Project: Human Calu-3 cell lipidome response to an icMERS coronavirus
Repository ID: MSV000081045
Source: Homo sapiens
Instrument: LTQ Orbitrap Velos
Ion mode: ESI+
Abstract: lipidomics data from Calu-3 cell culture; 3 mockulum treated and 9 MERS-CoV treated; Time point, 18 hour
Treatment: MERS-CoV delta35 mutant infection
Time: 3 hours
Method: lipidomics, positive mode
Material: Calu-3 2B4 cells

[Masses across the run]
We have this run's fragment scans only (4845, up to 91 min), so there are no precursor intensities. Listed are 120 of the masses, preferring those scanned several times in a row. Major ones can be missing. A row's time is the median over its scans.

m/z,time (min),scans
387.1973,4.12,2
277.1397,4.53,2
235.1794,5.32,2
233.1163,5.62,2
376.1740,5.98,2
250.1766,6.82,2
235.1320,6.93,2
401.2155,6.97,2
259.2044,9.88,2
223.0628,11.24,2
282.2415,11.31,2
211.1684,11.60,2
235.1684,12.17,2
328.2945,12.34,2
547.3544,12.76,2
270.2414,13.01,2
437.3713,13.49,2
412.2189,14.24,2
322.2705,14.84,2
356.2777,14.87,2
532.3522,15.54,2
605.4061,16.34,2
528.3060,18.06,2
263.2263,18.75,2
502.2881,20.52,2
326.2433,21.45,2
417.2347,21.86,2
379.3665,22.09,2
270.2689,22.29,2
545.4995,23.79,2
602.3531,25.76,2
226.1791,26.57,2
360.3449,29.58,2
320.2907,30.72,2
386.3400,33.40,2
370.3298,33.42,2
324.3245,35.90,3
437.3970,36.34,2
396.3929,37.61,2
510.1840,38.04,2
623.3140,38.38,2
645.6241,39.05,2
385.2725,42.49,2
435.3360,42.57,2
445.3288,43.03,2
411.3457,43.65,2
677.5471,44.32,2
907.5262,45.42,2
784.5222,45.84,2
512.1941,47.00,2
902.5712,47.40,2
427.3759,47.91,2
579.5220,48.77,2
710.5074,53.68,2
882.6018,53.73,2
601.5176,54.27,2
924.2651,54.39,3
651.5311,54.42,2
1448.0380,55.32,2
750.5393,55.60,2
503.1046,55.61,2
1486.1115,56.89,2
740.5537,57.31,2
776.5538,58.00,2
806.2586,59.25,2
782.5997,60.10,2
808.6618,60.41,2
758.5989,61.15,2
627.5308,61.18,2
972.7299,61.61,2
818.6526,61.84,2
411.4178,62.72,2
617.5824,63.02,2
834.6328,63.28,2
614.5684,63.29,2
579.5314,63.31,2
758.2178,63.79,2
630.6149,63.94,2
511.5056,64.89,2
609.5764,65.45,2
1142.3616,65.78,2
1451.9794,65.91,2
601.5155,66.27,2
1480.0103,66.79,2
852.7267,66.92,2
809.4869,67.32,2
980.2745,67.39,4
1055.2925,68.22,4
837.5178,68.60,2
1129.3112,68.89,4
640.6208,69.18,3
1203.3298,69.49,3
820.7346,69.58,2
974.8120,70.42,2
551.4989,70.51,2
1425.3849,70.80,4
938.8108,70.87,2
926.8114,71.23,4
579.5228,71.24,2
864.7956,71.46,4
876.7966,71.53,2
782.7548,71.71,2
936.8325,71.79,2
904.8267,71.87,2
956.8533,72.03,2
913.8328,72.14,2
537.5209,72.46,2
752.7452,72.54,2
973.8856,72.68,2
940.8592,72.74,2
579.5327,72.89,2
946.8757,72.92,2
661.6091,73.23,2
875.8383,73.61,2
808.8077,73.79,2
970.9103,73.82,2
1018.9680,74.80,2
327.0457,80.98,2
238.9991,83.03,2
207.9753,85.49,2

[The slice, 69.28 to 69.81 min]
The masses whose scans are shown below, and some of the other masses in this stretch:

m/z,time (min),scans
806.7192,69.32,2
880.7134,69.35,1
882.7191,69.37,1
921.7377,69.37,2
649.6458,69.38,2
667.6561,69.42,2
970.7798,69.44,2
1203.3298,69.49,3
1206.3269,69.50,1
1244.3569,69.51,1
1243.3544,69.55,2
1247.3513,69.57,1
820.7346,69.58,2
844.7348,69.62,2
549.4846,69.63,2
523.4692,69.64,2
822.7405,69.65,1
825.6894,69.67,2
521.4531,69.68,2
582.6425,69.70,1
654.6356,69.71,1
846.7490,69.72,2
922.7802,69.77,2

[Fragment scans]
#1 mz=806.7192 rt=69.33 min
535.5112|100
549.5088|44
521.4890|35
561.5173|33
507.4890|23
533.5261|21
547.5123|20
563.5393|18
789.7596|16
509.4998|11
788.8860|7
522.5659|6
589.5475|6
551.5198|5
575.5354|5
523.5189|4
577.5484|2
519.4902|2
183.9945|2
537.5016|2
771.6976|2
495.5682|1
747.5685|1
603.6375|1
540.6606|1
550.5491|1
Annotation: Ion formula C50H96NO6+; adduct and structure open. This scan alone may not settle the call.

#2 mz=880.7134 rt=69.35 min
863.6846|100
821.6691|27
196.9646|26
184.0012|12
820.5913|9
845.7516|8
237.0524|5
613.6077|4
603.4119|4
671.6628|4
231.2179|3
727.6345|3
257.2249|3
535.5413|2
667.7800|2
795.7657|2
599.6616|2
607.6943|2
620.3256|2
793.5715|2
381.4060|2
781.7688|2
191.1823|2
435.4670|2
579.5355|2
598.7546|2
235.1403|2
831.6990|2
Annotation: Tentatively the lipid PC O-44:4 (C52H98NO7P, [M+H]+). This scan alone may not settle the call.
Fragment ions:
  863.6846: C52H96O7P+ (NH3 lost)
  237.0524: C8H14O6P+
  184.0012: C3H7NO6P+

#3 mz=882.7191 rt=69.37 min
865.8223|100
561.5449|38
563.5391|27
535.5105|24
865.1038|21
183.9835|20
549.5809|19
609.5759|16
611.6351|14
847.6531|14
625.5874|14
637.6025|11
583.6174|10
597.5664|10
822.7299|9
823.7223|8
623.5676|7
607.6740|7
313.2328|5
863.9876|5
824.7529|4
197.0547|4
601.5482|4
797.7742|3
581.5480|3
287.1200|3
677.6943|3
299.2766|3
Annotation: Best ion formula, uncertain: C52H99NO7P+. The selected precursor is its M+2 isotope peak.

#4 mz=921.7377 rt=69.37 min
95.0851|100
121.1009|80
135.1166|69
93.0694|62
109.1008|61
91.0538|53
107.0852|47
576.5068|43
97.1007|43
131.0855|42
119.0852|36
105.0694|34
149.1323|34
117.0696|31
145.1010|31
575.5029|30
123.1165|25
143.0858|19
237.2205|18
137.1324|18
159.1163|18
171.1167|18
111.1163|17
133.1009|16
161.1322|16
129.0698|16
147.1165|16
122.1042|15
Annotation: By mass alone: 171.1167 C13H15+, 161.1322 C12H17+, 159.1163 C12H15+, 149.1323 C11H17+, 147.1165 C11H15+, 145.1010 C11H13+, 143.0858 C11H11+, 137.1324 C10H17+, 135.1166 C10H15+, 133.1009 C10H13+, 131.0855 C10H11+, 129.0698 C10H9+, 123.1165 C9H15+, 121.1009 C9H13+, 119.0852 C9H11+, 117.0696 C9H9+, 111.1163 C8H15+, 109.1008 C8H13+, 107.0852 C8H11+, 105.0694 C8H9+, 97.1007 C7H13+, 95.0851 C7H11+, 93.0694 C7H9+, 91.0538 C7H7+. No confident formula. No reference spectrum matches.

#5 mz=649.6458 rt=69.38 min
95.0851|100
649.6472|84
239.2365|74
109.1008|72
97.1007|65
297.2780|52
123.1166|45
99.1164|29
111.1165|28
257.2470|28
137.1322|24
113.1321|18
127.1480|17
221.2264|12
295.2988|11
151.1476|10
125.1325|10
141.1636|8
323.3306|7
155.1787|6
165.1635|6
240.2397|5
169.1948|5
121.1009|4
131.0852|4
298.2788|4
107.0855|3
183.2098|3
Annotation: Best ion formula, uncertain: C43H85O3+. Another ion of the same compound would help confirm this.
Fragment ions:
  649.6472: precursor
  323.3306: C22H43O+
  297.2780: C19H37O2+
  295.2988: C20H39O+
  257.2470: C16H33O2+
  239.2365: C16H31O+
  221.2264: C16H29+
  169.1948: C12H25+
  165.1635: C12H21+
  155.1787: C11H23+
  151.1476: C11H19+
  141.1636: C10H21+
  137.1322: C10H17+
  127.1480: C9H19+
  125.1325: C9H17+
  123.1166: C9H15+
  121.1009: C9H13+
  113.1321: C8H17+
  111.1165: C8H15+
  109.1008: C8H13+
  99.1164: C7H15+
  97.1007: C7H13+
  95.0851: C7H11+

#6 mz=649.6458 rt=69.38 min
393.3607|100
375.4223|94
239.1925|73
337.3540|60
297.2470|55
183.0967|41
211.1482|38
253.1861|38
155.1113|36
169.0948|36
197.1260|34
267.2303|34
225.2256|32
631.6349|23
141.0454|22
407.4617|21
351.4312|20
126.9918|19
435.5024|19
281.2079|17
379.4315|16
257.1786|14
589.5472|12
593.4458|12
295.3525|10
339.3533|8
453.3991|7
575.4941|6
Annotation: Best ion formula, uncertain: C43H85O3+. Another ion of the same compound would help confirm this. Much of the strong signal is not assigned to this ion.

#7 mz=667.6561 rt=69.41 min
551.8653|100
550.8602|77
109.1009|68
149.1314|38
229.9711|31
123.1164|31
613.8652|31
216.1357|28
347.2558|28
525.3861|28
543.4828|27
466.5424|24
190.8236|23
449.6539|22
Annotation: Best ion formula, uncertain: C43H87O4+. This scan alone may not settle the call.

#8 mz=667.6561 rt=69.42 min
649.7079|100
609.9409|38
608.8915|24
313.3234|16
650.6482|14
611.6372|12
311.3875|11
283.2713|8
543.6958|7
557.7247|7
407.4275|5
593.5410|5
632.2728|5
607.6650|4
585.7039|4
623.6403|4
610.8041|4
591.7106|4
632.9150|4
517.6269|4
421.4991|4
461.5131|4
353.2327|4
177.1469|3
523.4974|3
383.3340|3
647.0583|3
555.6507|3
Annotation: Likely inorganic or metal-containing ion.

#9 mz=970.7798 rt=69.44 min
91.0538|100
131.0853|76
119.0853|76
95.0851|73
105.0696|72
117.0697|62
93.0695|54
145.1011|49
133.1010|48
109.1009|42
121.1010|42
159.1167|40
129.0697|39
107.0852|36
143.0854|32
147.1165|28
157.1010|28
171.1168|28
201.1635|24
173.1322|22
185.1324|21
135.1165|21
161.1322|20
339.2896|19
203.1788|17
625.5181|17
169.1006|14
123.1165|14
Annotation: Best ion formula, uncertain: C63H104NO6+.
Fragment ions:
  625.5181: C41H69O4+
  339.2896: C21H39O3+
  203.1788: C15H23+
  201.1635: C15H21+
  185.1324: C14H17+
  173.1322: C13H17+
  171.1168: C13H15+
  169.1006: C13H13+
  161.1322: C12H17+
  159.1167: C12H15+
  157.1010: C12H13+
  147.1165: C11H15+
  145.1011: C11H13+
  143.0854: C11H11+
  135.1165: C10H15+
  133.1010: C10H13+
  131.0853: C10H11+
  129.0697: C10H9+
  123.1165: C9H15+
  121.1010: C9H13+
  119.0853: C9H11+
  117.0697: C9H9+
  109.1009: C8H13+
  107.0852: C8H11+
  105.0696: C8H9+
  95.0851: C7H11+
  93.0695: C7H9+
  91.0538: C7H7+

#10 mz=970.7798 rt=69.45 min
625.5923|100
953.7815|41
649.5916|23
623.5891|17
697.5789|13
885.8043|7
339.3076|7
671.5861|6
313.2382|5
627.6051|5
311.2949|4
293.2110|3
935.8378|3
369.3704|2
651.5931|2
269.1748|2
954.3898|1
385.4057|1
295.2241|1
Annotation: Best ion formula, uncertain: C63H104NO6+.
Fragment ions:
  953.7815: C63H103NO5+•
  649.5916: C45H77O2+
  627.6051: C43H79O2+
  625.5923: C43H77O2+
  313.2382: C18H33O4+
  311.2949: C20H39O2+

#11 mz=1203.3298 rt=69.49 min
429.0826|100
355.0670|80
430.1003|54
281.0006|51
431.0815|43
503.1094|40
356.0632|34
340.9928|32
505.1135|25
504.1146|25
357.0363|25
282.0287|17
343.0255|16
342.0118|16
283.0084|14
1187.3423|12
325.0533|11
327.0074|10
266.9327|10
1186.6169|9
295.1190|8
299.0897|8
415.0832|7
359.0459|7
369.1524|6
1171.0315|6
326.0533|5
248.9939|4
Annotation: Likely siloxane background ion. This scan alone may not settle the call.

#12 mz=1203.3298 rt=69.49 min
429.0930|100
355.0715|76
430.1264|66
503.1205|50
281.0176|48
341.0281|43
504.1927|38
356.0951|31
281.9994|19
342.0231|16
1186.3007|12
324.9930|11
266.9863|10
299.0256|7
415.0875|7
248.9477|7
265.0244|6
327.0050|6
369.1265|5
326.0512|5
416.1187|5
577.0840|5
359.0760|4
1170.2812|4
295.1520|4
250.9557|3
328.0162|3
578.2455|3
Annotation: Likely siloxane background ion. This scan alone may not settle the call.

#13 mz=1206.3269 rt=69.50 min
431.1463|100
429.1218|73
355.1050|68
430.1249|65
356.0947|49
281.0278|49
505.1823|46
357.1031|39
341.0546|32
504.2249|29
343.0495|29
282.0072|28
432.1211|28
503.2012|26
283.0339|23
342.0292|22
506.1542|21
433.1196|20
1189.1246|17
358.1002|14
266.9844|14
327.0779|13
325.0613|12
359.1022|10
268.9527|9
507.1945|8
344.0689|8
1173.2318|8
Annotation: Likely siloxane background ion. This scan alone may not settle the call.

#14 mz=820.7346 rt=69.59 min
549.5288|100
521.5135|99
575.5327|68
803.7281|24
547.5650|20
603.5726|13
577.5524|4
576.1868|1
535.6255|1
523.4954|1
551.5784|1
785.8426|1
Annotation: Best ion formula, uncertain: C51H98NO6+. This scan alone may not settle the call.

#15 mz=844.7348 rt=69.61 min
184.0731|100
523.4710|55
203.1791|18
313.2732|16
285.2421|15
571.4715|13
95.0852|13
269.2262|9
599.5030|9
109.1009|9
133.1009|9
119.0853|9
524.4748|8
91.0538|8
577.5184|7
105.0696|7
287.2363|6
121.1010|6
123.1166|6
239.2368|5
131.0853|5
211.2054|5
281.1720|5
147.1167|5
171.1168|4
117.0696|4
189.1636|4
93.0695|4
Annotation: Lipid: TG 50:4 (C53H94O6, [M+NH4]+).
Fragment ions:
  599.5030: C39H67O4+
  577.5184: C37H69O4+
  571.4715: C37H63O4+
  523.4710: C33H63O4+
  313.2732: C19H37O3+
  287.2363: C20H31O+
  285.2421: C17H33O3+
  269.2262: C20H29+
  239.2368: C16H31O+
  211.2054: C14H27O+
  203.1791: C15H23+
  171.1168: C13H15+
  147.1167: C11H15+
  133.1009: C10H13+
  131.0853: C10H11+
  123.1166: C9H15+
  121.1010: C9H13+
  119.0853: C9H11+
  117.0696: C9H9+
  109.1009: C8H13+
  105.0696: C8H9+
  95.0852: C7H11+
  91.0538: C7H7+

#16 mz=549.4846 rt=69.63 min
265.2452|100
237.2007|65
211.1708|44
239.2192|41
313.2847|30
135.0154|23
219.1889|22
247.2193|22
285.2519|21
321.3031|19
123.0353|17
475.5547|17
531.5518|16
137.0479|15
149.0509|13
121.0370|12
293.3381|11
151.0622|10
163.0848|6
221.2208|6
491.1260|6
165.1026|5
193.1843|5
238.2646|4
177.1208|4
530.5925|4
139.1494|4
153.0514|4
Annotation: Ion formula C35H65O4+; adduct and structure open. This scan alone may not settle the call.

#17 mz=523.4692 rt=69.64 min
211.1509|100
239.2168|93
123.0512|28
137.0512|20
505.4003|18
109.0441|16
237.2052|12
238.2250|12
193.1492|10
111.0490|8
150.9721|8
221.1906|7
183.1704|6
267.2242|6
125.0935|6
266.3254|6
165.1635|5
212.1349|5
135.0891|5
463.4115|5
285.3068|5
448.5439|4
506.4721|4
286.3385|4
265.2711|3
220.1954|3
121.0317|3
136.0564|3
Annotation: Ion formula C33H63O4+; adduct and structure open. This scan alone may not settle the call.

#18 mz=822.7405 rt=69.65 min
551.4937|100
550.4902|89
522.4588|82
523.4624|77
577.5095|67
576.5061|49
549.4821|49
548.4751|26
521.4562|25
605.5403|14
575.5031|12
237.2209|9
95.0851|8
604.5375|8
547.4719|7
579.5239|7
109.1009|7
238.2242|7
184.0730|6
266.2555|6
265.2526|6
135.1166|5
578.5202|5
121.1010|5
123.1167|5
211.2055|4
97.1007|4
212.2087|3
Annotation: Best ion formula, uncertain: C51H98NO6+. The selected precursor is its M+2 isotope peak.

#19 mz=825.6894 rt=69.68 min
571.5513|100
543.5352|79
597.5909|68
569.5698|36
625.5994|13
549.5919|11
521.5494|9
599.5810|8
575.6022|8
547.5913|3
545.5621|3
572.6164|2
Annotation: Ion formula C51H94NaO6+; adduct and structure open. This scan alone may not settle the call.

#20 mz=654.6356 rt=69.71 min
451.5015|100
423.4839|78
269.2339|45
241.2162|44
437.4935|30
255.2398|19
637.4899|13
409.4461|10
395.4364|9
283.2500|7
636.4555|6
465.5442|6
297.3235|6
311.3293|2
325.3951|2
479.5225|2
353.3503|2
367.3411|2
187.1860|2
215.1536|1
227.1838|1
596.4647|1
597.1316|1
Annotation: Best ion formula, uncertain: C41H84NO4+.

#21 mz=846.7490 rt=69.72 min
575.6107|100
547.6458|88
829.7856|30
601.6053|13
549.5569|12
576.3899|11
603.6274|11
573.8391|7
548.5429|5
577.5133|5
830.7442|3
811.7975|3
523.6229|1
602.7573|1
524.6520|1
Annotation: Best ion formula, uncertain: C53H100NO6+.

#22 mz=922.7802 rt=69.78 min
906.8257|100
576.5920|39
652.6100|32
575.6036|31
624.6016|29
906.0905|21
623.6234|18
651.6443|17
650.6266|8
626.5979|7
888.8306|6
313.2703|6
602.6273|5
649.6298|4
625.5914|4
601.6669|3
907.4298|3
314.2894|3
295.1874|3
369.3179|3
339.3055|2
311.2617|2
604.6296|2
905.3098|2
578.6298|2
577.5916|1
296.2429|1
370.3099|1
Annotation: Best ion formula, uncertain: C59H104NO6+.

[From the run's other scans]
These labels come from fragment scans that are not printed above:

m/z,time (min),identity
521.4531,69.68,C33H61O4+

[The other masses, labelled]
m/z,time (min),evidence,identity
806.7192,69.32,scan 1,probably C50H96NO6+
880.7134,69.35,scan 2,"tentatively PC O-44:4, C52H98NO7P [M+H]+"
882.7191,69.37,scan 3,perhaps an isotope peak of C52H99NO7P+
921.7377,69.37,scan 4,unknown
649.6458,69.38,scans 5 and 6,tentatively C43H85O3+
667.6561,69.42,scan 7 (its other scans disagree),tentatively C43H87O4+
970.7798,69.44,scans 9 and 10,tentatively C63H104NO6+
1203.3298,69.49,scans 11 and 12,probably a siloxane background ion
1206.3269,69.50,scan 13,probably a siloxane background ion
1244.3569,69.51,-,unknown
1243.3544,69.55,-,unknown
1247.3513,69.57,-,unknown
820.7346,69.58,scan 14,tentatively C51H98NO6+
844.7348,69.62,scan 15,"TG 50:4, C53H94O6 [M+NH4]+"
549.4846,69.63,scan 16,probably C35H65O4+
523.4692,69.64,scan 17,probably C33H63O4+
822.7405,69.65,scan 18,perhaps an isotope peak of C51H98NO6+
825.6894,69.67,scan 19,probably C51H94NaO6+
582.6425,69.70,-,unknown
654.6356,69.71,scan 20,tentatively C41H84NO4+
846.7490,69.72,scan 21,tentatively C53H100NO6+
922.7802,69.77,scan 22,tentatively C59H104NO6+